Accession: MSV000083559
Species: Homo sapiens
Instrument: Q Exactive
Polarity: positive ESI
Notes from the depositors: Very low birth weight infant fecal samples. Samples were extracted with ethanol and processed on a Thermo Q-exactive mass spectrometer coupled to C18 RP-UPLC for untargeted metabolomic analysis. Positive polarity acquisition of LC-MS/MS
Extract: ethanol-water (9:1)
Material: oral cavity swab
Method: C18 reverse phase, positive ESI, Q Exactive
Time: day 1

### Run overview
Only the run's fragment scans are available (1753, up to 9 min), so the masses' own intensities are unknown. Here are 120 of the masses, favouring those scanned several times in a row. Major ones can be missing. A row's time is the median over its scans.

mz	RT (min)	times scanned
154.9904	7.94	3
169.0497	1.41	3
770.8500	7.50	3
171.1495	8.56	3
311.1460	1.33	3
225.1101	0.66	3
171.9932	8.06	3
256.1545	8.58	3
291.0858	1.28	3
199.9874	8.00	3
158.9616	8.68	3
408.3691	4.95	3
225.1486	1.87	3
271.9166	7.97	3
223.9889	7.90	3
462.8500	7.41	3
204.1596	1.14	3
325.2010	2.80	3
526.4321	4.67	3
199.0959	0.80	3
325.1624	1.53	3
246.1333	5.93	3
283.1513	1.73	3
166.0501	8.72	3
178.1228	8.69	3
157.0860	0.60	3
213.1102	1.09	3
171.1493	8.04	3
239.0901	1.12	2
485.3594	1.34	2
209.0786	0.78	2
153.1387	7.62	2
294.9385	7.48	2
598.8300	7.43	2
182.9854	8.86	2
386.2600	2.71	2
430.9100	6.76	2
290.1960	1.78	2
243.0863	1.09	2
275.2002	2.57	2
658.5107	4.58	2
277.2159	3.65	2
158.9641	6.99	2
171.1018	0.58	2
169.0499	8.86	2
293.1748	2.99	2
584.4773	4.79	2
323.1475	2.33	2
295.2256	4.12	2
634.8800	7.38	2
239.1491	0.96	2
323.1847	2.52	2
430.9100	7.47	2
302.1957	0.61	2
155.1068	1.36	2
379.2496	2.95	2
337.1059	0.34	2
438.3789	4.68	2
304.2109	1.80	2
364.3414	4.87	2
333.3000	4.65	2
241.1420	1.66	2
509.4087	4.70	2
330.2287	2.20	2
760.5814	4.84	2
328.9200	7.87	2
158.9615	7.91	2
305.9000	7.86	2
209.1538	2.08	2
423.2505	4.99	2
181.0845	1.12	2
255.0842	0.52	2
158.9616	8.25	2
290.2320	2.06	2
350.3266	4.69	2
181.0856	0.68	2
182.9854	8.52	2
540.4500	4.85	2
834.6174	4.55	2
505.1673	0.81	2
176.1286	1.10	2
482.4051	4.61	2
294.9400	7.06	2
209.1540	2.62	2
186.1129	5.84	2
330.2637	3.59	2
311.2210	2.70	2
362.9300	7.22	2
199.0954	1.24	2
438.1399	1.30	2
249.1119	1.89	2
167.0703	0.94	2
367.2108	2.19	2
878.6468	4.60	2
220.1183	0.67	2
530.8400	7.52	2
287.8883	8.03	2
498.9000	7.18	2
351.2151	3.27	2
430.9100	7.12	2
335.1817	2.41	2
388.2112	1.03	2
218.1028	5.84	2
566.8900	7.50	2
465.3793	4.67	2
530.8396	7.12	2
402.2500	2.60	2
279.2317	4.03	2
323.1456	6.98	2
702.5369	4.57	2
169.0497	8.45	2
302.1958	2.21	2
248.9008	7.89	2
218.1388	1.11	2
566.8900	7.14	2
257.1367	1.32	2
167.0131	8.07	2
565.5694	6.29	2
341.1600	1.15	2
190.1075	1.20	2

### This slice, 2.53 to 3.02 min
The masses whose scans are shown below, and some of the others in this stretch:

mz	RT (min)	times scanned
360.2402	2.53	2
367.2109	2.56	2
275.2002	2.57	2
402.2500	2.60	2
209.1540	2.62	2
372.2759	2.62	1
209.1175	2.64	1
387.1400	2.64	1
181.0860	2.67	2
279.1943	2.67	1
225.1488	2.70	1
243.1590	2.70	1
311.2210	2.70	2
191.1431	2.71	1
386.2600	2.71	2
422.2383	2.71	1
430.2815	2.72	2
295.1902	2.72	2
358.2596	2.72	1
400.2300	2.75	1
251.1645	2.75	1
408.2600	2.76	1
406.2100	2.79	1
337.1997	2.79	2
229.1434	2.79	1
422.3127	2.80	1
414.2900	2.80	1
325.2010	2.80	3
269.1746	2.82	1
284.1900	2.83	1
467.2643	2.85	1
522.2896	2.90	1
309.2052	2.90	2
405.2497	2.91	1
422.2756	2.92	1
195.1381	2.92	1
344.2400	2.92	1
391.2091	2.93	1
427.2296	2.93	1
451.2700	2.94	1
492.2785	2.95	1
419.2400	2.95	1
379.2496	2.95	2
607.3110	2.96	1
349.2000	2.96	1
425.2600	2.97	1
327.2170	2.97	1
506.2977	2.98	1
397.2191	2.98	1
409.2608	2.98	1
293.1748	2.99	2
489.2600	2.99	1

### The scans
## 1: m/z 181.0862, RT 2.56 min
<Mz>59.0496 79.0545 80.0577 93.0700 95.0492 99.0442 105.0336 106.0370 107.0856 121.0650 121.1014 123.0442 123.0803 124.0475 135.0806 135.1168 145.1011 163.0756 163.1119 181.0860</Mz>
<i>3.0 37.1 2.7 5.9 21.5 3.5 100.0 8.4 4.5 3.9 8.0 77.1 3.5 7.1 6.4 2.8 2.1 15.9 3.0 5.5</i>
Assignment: The ion is C10H13O3+. Confidence 1.00. Likely class: Benzene and substituted derivatives.
Peak assignments:
  79.0545 = C6H7+
  93.0700 = C7H9+
  95.0492 = C6H7O+
  105.0336 = C7H5O+
  107.0856 = C8H11+
  123.0442 = C7H7O2+
  135.0806 = C9H11O+
  163.0756 = C10H11O2+
  181.0860 = C10H13O3+ (precursor)

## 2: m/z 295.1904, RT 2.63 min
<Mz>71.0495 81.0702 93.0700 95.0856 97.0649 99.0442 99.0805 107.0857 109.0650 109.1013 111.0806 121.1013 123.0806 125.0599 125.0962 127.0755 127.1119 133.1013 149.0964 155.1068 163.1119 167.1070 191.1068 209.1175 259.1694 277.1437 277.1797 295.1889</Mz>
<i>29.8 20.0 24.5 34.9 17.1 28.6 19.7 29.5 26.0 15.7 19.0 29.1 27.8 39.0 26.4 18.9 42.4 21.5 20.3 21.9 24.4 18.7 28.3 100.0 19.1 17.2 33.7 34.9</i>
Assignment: The ion is C17H27O4+. Confidence 1.00.
Peak assignments:
  71.0495 = C4H7O+
  81.0702 = C6H9+
  93.0700 = C7H9+
  95.0856 = C7H11+
  97.0649 = C6H9O+
  99.0442 = C5H7O2+
  99.0805 = C6H11O+
  107.0857 = C8H11+
  109.0650 = C7H9O+
  109.1013 = C8H13+
  111.0806 = C7H11O+
  121.1013 = C9H13+
  125.0599 = C7H9O2+
  125.0962 = C8H13O+
  127.0755 = C7H11O2+
  127.1119 = C8H15O+
  133.1013 = C10H13+
  149.0964 = C10H13O+
  155.1068 = C9H15O2+
  163.1119 = C11H15O+
  167.1070 = C10H15O2+
  191.1068 = C12H15O2+
  209.1175 = C12H17O3+
  259.1694 = C17H23O2+
  277.1797 = C17H25O3+
  295.1889 = C17H27O4+ (precursor)

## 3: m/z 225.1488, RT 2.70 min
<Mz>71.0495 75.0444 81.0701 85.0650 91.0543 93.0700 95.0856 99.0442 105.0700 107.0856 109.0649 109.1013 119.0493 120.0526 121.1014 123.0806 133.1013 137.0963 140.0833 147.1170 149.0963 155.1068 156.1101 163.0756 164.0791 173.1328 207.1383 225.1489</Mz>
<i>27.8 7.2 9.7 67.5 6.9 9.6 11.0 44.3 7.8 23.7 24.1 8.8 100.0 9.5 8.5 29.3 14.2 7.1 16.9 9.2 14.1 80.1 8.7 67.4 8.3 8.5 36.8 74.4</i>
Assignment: The ion is C13H21O3+. Confidence 1.00.
Peak assignments:
  71.0495 = C4H7O+
  75.0444 = C3H7O2+
  81.0701 = C6H9+
  85.0650 = C5H9O+
  91.0543 = C7H7+
  93.0700 = C7H9+
  95.0856 = C7H11+
  99.0442 = C5H7O2+
  105.0700 = C8H9+
  107.0856 = C8H11+
  109.0649 = C7H9O+
  109.1013 = C8H13+
  119.0493 = C8H7O+
  121.1014 = C9H13+
  133.1013 = C10H13+
  137.0963 = C9H13O+
  147.1170 = C11H15+
  149.0963 = C10H13O+
  155.1068 = C9H15O2+
  163.0756 = C10H11O2+
  207.1383 = C13H19O2+
  225.1489 = C13H21O3+ (precursor)

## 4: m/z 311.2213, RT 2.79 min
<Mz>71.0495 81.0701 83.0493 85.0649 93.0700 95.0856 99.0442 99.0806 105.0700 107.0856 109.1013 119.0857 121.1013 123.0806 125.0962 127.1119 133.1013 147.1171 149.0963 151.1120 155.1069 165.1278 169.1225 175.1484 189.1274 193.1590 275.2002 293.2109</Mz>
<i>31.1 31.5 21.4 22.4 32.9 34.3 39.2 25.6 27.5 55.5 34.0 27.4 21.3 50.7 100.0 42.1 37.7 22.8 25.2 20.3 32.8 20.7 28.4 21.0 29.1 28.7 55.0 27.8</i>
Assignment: The ion is C18H31O4+. Confidence 1.00.
Peak assignments:
  71.0495 = C4H7O+
  81.0701 = C6H9+
  83.0493 = C5H7O+
  85.0649 = C5H9O+
  93.0700 = C7H9+
  95.0856 = C7H11+
  99.0442 = C5H7O2+
  99.0806 = C6H11O+
  105.0700 = C8H9+
  107.0856 = C8H11+
  109.1013 = C8H13+
  119.0857 = C9H11+
  121.1013 = C9H13+
  125.0962 = C8H13O+
  127.1119 = C8H15O+
  133.1013 = C10H13+
  147.1171 = C11H15+
  149.0963 = C10H13O+
  151.1120 = C10H15O+
  155.1069 = C9H15O2+
  165.1278 = C11H17O+
  169.1225 = C10H17O2+
  175.1484 = C13H19+
  193.1590 = C13H21O+
  275.2002 = C18H27O2+
  293.2109 = C18H29O3+

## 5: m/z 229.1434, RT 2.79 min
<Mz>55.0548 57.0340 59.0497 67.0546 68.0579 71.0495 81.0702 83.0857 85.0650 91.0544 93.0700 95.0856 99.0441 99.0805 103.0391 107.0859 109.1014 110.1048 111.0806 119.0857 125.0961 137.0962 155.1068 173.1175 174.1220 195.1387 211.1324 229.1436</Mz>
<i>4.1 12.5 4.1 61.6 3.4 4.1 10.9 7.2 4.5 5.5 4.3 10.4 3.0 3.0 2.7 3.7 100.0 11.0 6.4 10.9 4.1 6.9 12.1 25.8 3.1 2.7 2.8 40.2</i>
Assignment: The ion is C12H21O4+. Confidence 1.00.
Peak assignments:
  55.0548 = C4H7+
  57.0340 = C3H5O+
  59.0497 = C3H7O+
  67.0546 = C5H7+
  71.0495 = C4H7O+
  81.0702 = C6H9+
  83.0857 = C6H11+
  85.0650 = C5H9O+
  91.0544 = C7H7+
  93.0700 = C7H9+
  95.0856 = C7H11+
  109.1014 = C8H13+
  111.0806 = C7H11O+
  119.0857 = C9H11+
  125.0961 = C8H13O+
  137.0962 = C9H13O+
  155.1068 = C9H15O2+
  173.1175 = C9H17O3+
  229.1436 = C12H21O4+ (precursor)

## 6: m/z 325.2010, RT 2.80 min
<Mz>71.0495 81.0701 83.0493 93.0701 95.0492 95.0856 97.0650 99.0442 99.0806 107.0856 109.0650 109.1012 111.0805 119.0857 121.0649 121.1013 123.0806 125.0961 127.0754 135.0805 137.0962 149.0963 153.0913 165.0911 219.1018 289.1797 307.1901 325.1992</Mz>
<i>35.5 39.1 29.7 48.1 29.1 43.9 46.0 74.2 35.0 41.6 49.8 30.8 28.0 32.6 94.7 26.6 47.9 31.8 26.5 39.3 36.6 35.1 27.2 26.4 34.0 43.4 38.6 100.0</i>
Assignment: The ion is C18H29O5+. Confidence 1.00.
Peak assignments:
  71.0495 = C4H7O+
  81.0701 = C6H9+
  83.0493 = C5H7O+
  93.0701 = C7H9+
  95.0492 = C6H7O+
  95.0856 = C7H11+
  97.0650 = C6H9O+
  99.0442 = C5H7O2+
  99.0806 = C6H11O+
  107.0856 = C8H11+
  109.0650 = C7H9O+
  109.1012 = C8H13+
  111.0805 = C7H11O+
  119.0857 = C9H11+
  121.0649 = C8H9O+
  121.1013 = C9H13+
  125.0961 = C8H13O+
  127.0754 = C7H11O2+
  135.0805 = C9H11O+
  137.0962 = C9H13O+
  149.0963 = C10H13O+
  153.0913 = C9H13O2+
  165.0911 = C10H13O2+
  289.1797 = C18H25O3+
  307.1901 = C18H27O4+
  325.1992 = C18H29O5+ (precursor)

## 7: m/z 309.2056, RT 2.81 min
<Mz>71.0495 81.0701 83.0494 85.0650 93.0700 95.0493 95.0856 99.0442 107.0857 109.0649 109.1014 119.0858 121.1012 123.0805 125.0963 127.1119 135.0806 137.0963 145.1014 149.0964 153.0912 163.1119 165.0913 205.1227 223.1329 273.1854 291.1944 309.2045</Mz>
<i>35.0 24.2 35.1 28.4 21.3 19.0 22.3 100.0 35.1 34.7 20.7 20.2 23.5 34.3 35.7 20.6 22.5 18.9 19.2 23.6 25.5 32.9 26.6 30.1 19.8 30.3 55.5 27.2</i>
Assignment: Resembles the [M+H-H2O]+ spectrum of FA 18:3;O2 (m/z 293.2111); the precursor differs by +O. That gives C18H29O4+. The formula is firmer than the structure.
Peak assignments:
  71.0495 = C4H7O+
  81.0701 = C6H9+
  83.0494 = C5H7O+
  85.0650 = C5H9O+
  93.0700 = C7H9+
  95.0493 = C6H7O+
  95.0856 = C7H11+
  99.0442 = C5H7O2+
  107.0857 = C8H11+
  109.0649 = C7H9O+
  109.1014 = C8H13+
  119.0858 = C9H11+
  121.1012 = C9H13+
  125.0963 = C8H13O+
  135.0806 = C9H11O+
  137.0963 = C9H13O+
  145.1014 = C11H13+
  149.0964 = C10H13O+
  153.0912 = C9H13O2+
  163.1119 = C11H15O+
  165.0913 = C10H13O2+
  205.1227 = C13H17O2+
  223.1329 = C13H19O3+
  291.1944 = C18H27O3+
  309.2045 = C18H29O4+ (precursor)

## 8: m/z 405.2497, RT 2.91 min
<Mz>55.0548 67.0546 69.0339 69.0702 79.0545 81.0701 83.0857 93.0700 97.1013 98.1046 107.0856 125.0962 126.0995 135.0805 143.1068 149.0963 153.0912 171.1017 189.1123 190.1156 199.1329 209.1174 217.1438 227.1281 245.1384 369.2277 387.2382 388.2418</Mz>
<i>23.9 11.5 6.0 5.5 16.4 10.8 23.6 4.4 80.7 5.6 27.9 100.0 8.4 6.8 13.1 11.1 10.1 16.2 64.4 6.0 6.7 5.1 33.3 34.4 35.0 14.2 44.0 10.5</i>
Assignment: Ion formula probably C20H37O8+.
Peak assignments:
  55.0548 = C4H7+
  67.0546 = C5H7+
  69.0339 = C4H5O+
  69.0702 = C5H9+
  79.0545 = C6H7+
  81.0701 = C6H9+
  83.0857 = C6H11+
  93.0700 = C7H9+
  97.1013 = C7H13+
  107.0856 = C8H11+
  125.0962 = C8H13O+
  135.0805 = C9H11O+
  143.1068 = C8H15O2+
  149.0963 = C10H13O+
  153.0912 = C9H13O2+
  171.1017 = C9H15O3+
  189.1123 = C9H17O4+
  199.1329 = C11H19O3+
  209.1174 = C12H17O3+
  217.1438 = C11H21O4+
  227.1281 = C12H19O4+
  245.1384 = C12H21O5+
  369.2277 = C20H33O6+
  387.2382 = C20H35O7+

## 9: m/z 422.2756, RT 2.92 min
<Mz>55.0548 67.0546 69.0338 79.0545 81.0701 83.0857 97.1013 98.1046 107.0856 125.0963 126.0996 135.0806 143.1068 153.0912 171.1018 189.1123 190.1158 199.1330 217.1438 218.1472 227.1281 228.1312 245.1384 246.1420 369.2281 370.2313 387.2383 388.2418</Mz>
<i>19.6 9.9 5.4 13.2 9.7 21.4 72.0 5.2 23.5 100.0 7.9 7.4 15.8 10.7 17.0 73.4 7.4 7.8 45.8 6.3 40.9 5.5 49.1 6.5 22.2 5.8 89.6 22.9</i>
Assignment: Ion formula probably C20H40NO8+.
Peak assignments:
  55.0548 = C4H7+
  67.0546 = C5H7+
  69.0338 = C4H5O+
  79.0545 = C6H7+
  81.0701 = C6H9+
  83.0857 = C6H11+
  97.1013 = C7H13+
  107.0856 = C8H11+
  125.0963 = C8H13O+
  135.0806 = C9H11O+
  143.1068 = C8H15O2+
  153.0912 = C9H13O2+
  171.1018 = C9H15O3+
  189.1123 = C9H17O4+
  199.1330 = C11H19O3+
  217.1438 = C11H21O4+
  227.1281 = C12H19O4+
  245.1384 = C12H21O5+
  369.2281 = C20H33O6+
  387.2383 = C20H35O7+

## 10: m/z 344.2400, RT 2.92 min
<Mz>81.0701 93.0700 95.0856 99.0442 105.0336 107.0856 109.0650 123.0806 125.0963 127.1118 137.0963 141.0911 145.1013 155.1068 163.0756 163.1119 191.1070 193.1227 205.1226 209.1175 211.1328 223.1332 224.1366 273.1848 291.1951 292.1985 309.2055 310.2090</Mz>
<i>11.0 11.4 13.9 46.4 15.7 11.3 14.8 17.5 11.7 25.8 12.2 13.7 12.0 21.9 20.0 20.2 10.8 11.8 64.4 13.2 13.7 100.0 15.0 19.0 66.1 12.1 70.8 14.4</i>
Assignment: Small ions: 145.1013 C11H13+, 125.0963 C8H13O+, 107.0856 C8H11+, 95.0856 C7H11+, 93.0700 C7H9+, 81.0701 C6H9+.

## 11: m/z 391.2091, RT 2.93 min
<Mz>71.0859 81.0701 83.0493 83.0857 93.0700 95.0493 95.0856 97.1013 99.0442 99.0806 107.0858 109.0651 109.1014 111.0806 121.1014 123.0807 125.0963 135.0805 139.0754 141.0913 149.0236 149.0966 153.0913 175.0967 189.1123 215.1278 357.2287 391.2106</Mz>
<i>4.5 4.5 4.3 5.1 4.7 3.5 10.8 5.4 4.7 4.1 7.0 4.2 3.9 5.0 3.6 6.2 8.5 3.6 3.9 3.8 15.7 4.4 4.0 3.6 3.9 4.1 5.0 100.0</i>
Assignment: Ion formula probably C22H31O6+. This scan alone may not settle the call. Confidence 0.87.
Peak assignments:
  71.0859 = C5H11+
  81.0701 = C6H9+
  83.0493 = C5H7O+
  83.0857 = C6H11+
  93.0700 = C7H9+
  95.0493 = C6H7O+
  95.0856 = C7H11+
  97.1013 = C7H13+
  99.0442 = C5H7O2+
  99.0806 = C6H11O+
  107.0858 = C8H11+
  109.0651 = C7H9O+
  109.1014 = C8H13+
  111.0806 = C7H11O+
  121.1014 = C9H13+
  125.0963 = C8H13O+
  135.0805 = C9H11O+
  139.0754 = C8H11O2+
  141.0913 = C8H13O2+
  149.0236 = C8H5O3+
  149.0966 = C10H13O+
  153.0913 = C9H13O2+
  175.0967 = C8H15O4+
  189.1123 = C9H17O4+
  215.1278 = C11H19O4+
  391.2106 = C22H31O6+ (precursor)

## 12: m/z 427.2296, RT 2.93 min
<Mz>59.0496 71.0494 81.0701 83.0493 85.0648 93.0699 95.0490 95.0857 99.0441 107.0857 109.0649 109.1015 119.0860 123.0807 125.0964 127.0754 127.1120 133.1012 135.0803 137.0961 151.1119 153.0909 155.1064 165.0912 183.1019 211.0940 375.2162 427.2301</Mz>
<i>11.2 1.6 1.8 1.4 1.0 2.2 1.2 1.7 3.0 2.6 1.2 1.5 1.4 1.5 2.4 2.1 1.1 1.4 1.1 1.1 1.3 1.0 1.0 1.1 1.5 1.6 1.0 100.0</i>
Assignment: C20H36NaO8+; most likely C20H36O8 as [M+Na]+. No structure assigned. Confidence 0.87.
Peak assignments:
  59.0496 = C3H7O+
  71.0494 = C4H7O+
  81.0701 = C6H9+
  83.0493 = C5H7O+
  85.0648 = C5H9O+
  93.0699 = C7H9+
  95.0490 = C6H7O+
  95.0857 = C7H11+
  99.0441 = C5H7O2+
  107.0857 = C8H11+
  109.0649 = C7H9O+
  109.1015 = C8H13+
  119.0860 = C9H11+
  125.0964 = C8H13O+
  127.0754 = C7H11O2+
  127.1120 = C8H15O+
  133.1012 = C10H13+
  135.0803 = C9H11O+
  137.0961 = C9H13O+
  151.1119 = C10H15O+
  153.0909 = C9H13O2+
  155.1064 = C9H15O2+
  165.0912 = C10H13O2+
  183.1019 = C10H15O3+
  211.0940 = C9H16NaO4+
  427.2301 = C20H36NaO8+ (precursor)

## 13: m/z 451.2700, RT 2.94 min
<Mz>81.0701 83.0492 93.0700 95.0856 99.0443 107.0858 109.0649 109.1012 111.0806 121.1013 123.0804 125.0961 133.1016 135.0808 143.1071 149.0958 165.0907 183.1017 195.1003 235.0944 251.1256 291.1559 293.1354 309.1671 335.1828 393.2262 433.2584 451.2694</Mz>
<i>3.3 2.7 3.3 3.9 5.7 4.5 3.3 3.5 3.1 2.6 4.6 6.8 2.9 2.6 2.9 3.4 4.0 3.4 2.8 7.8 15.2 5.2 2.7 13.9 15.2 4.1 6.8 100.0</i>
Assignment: Precursor loses H2O to 433.2584. Small ions: 143.1071 C8H15O2+, 135.0808 C9H11O+, 133.1016 C10H13+, 121.1013 C9H13+, 109.1012 C8H13+, 107.0858 C8H11+, 99.0443 C5H7O2+, 95.0856 C7H11+, 93.0700 C7H9+, 81.0701 C6H9+.

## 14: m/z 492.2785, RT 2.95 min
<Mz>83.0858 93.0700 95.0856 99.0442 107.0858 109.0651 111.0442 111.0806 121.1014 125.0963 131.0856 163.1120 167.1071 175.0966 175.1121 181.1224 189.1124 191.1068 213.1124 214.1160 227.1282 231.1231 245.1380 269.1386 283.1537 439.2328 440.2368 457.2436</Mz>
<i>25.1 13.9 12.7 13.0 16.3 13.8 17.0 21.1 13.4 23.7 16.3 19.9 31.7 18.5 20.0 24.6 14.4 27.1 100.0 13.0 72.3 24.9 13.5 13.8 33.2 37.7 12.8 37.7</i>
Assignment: Ion formula probably C23H42NO10+.
Peak assignments:
  83.0858 = C6H11+
  93.0700 = C7H9+
  95.0856 = C7H11+
  99.0442 = C5H7O2+
  107.0858 = C8H11+
  109.0651 = C7H9O+
  111.0442 = C6H7O2+
  111.0806 = C7H11O+
  121.1014 = C9H13+
  125.0963 = C8H13O+
  131.0856 = C10H11+
  163.1120 = C11H15O+
  167.1071 = C10H15O2+
  175.0966 = C8H15O4+
  175.1121 = C12H15O+
  181.1224 = C11H17O2+
  189.1124 = C9H17O4+
  191.1068 = C12H15O2+
  213.1124 = C11H17O4+
  227.1282 = C12H19O4+
  231.1231 = C11H19O5+
  245.1380 = C12H21O5+
  269.1386 = C14H21O5+
  283.1537 = C15H23O5+
  439.2328 = C23H35O8+
  457.2436 = C23H37O9+

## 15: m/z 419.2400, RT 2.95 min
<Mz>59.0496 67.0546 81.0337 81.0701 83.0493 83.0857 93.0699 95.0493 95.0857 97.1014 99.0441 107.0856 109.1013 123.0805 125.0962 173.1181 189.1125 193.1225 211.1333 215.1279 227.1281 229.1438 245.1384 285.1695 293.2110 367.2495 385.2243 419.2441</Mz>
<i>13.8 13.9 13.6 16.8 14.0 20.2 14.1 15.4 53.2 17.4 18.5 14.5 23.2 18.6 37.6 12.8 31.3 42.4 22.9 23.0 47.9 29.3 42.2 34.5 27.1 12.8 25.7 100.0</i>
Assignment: Small ions: 173.1181 C9H17O3+, 109.1013 C8H13+, 107.0856 C8H11+, 97.1014 C7H13+, 95.0857 C7H11+, 95.0493 C6H7O+, 93.0699 C7H9+, 83.0857 C6H11+, 83.0493 C5H7O+, 81.0701 C6H9+, 81.0337 C5H5O+, 67.0546 C5H7+, 59.0496 C3H7O+. Formula candidates: C19H35N2O8+, score 0.11.

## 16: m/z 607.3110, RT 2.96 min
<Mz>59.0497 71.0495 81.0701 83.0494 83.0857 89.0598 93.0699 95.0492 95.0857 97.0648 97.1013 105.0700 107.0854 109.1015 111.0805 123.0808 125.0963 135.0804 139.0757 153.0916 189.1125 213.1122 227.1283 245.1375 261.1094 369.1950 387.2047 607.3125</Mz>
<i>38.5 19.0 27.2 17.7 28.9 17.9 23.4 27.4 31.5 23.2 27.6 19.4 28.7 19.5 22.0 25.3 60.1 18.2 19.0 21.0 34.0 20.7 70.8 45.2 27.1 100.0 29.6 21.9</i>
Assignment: Small ions: 109.1015 C8H13+, 107.0854 C8H11+, 105.0700 C8H9+, 97.1013 C7H13+, 95.0857 C7H11+, 93.0699 C7H9+, 89.0598 C4H9O2+, 83.0857 C6H11+, 83.0494 C5H7O+, 81.0701 C6H9+, 71.0495 C4H7O+, 59.0497 C3H7O+. Possible markers: 89.0598 (polyethylene glycol unit).

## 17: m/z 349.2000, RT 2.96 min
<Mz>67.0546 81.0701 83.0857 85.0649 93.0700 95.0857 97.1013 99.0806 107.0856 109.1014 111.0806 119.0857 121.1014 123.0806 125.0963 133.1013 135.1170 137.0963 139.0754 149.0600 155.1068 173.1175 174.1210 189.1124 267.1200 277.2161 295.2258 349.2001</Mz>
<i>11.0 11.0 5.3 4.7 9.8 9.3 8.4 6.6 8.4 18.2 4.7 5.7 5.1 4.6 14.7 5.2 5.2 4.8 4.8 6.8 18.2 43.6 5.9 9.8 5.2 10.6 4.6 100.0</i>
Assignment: Ion formula probably C18H30NaO5+. Confidence 0.67.
Peak assignments:
  67.0546 = C5H7+
  81.0701 = C6H9+
  83.0857 = C6H11+
  85.0649 = C5H9O+
  93.0700 = C7H9+
  95.0857 = C7H11+
  97.1013 = C7H13+
  99.0806 = C6H11O+
  107.0856 = C8H11+
  109.1014 = C8H13+
  111.0806 = C7H11O+
  119.0857 = C9H11+
  121.1014 = C9H13+
  125.0963 = C8H13O+
  133.1013 = C10H13+
  135.1170 = C10H15+
  137.0963 = C9H13O+
  139.0754 = C8H11O2+
  149.0600 = C9H9O2+
  155.1068 = C9H15O2+
  173.1175 = C9H17O3+
  189.1124 = C9H17O4+
  267.1200 = C12H20NaO5+
  349.2001 = C18H30NaO5+ (precursor)

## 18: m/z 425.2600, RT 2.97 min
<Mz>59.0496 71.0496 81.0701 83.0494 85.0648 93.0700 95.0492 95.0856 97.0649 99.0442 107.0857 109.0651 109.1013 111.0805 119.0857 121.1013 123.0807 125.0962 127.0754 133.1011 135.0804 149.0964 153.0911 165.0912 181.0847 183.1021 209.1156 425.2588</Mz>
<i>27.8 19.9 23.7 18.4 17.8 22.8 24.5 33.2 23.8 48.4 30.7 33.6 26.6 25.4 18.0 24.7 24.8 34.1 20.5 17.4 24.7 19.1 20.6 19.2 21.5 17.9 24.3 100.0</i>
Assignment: Small ions: 149.0964 C10H13O+, 133.1011 C10H13+, 121.1013 C9H13+, 119.0857 C9H11+, 109.1013 C8H13+, 109.0651 C7H9O+, 107.0857 C8H11+, 95.0856 C7H11+, 93.0700 C7H9+, 83.0494 C5H7O+, 81.0701 C6H9+, 71.0496 C4H7O+, 59.0496 C3H7O+.

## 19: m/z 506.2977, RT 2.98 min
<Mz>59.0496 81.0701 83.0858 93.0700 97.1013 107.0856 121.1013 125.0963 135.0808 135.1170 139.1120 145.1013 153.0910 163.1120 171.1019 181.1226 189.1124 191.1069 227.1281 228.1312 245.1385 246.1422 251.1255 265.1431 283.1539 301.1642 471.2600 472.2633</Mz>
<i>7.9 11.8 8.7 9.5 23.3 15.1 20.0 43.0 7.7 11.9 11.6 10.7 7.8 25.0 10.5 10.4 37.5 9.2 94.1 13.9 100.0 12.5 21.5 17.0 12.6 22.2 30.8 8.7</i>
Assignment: Ion formula probably C24H44NO10+. Confidence 0.81.
Peak assignments:
  59.0496 = C3H7O+
  81.0701 = C6H9+
  83.0858 = C6H11+
  93.0700 = C7H9+
  97.1013 = C7H13+
  107.0856 = C8H11+
  121.1013 = C9H13+
  125.0963 = C8H13O+
  135.0808 = C9H11O+
  135.1170 = C10H15+
  139.1120 = C9H15O+
  145.1013 = C11H13+
  153.0910 = C9H13O2+
  163.1120 = C11H15O+
  171.1019 = C9H15O3+
  181.1226 = C11H17O2+
  189.1124 = C9H17O4+
  191.1069 = C12H15O2+
  227.1281 = C12H19O4+
  245.1385 = C12H21O5+
  265.1431 = C15H21O4+
  283.1539 = C15H23O5+
  301.1642 = C15H25O6+
  471.2600 = C24H39O9+

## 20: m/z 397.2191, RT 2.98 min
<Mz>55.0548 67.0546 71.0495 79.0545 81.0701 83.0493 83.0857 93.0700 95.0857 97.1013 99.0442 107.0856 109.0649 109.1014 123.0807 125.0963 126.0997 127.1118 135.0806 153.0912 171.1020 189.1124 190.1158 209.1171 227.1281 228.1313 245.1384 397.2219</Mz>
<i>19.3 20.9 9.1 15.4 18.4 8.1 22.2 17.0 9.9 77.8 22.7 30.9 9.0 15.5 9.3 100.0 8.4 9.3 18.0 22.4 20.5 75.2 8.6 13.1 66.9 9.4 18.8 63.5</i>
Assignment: Ion formula probably C19H34NaO7+. This ion alone may not settle the call. Confidence 0.70.
Peak assignments:
  55.0548 = C4H7+
  67.0546 = C5H7+
  71.0495 = C4H7O+
  79.0545 = C6H7+
  81.0701 = C6H9+
  83.0493 = C5H7O+
  83.0857 = C6H11+
  93.0700 = C7H9+
  95.0857 = C7H11+
  97.1013 = C7H13+
  99.0442 = C5H7O2+
  107.0856 = C8H11+
  109.0649 = C7H9O+
  109.1014 = C8H13+
  125.0963 = C8H13O+
  127.1118 = C8H15O+
  135.0806 = C9H11O+
  153.0912 = C9H13O2+
  171.1020 = C9H15O3+
  189.1124 = C9H17O4+
  209.1171 = C12H17O3+
  227.1281 = C12H19O4+
  245.1384 = C12H21O5+
  397.2219 = C19H34NaO7+ (precursor)

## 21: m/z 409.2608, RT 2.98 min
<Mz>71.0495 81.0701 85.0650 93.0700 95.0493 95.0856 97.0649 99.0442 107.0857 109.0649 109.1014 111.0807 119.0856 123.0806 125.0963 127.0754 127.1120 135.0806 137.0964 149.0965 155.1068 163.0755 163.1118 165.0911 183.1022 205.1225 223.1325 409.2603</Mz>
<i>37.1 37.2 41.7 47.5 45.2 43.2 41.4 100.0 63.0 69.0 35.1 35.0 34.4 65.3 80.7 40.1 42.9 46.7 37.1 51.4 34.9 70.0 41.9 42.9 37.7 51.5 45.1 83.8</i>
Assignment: Small ions: 149.0965 C10H13O+, 137.0964 C9H13O+, 119.0856 C9H11+, 111.0807 C7H11O+, 109.1014 C8H13+, 107.0857 C8H11+, 95.0856 C7H11+, 93.0700 C7H9+, 81.0701 C6H9+, 71.0495 C4H7O+. Formula candidates: C23H37O6+, score 0.28. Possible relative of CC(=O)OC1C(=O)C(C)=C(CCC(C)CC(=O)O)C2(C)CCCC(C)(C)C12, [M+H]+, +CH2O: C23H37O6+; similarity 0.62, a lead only.

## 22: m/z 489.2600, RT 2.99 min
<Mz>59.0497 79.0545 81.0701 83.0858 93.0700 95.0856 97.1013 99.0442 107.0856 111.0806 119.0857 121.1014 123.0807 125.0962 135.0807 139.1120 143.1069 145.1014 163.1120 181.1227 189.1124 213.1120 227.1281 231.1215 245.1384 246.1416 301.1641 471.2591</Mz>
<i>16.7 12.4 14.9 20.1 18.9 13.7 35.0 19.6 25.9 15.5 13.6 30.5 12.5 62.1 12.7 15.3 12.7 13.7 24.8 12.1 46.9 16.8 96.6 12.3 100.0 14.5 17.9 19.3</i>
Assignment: Small ions: 163.1120 C11H15O+, 145.1014 C11H13+, 139.1120 C9H15O+, 135.0807 C9H11O+, 121.1014 C9H13+, 119.0857 C9H11+, 107.0856 C8H11+, 97.1013 C7H13+, 95.0856 C7H11+, 93.0700 C7H9+, 83.0858 C6H11+, 81.0701 C6H9+, 79.0545 C6H7+, 59.0497 C3H7O+. Formula candidates: C24H42O8P+, score 0.18; C26H37N2O7+, score 0.15.

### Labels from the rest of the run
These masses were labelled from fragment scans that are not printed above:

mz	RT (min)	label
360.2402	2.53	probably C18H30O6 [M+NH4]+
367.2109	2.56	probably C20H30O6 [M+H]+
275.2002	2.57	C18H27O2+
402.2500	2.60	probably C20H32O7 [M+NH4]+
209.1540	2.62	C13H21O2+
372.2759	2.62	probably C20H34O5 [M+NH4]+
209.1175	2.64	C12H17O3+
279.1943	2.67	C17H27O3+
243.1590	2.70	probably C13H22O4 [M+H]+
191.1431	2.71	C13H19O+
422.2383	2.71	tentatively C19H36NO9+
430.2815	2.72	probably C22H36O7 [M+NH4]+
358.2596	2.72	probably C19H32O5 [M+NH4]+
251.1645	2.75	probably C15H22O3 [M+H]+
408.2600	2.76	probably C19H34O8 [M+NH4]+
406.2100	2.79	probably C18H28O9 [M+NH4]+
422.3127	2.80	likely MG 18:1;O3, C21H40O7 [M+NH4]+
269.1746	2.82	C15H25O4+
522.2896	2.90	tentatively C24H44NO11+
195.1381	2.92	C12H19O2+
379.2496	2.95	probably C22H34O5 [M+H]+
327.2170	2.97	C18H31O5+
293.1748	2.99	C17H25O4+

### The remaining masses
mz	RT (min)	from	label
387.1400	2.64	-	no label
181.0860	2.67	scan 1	C10H13O3+
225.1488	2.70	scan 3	C13H21O3+
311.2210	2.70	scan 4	C18H31O4+
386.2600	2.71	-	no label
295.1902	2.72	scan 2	C17H27O4+
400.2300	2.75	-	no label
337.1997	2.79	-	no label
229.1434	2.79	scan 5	C12H21O4+
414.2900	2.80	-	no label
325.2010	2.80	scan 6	C18H29O5+
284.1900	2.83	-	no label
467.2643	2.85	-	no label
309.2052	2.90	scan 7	C18H29O4+
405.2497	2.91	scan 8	tentatively C20H37O8+
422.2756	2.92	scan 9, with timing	probably [M+NH4]+ of the molecule that gives 427.2296 (C20H36O8)
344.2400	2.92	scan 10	no label
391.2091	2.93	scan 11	tentatively C22H31O6+
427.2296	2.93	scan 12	probably C20H36O8 [M+Na]+
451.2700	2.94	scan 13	no label
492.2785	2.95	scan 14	tentatively C23H42NO10+
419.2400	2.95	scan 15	no label
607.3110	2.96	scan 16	no label
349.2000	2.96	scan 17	tentatively C18H30NaO5+
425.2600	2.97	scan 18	no label
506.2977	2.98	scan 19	tentatively C24H44NO10+
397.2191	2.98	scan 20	tentatively C19H34NaO7+
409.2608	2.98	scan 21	no label
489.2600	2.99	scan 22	no label

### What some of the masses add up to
- At 2.93 min, 2 masses probably come from one molecule, C20H36O8: 427.2296 [M+Na]+ and 422.2756 [M+NH4]+.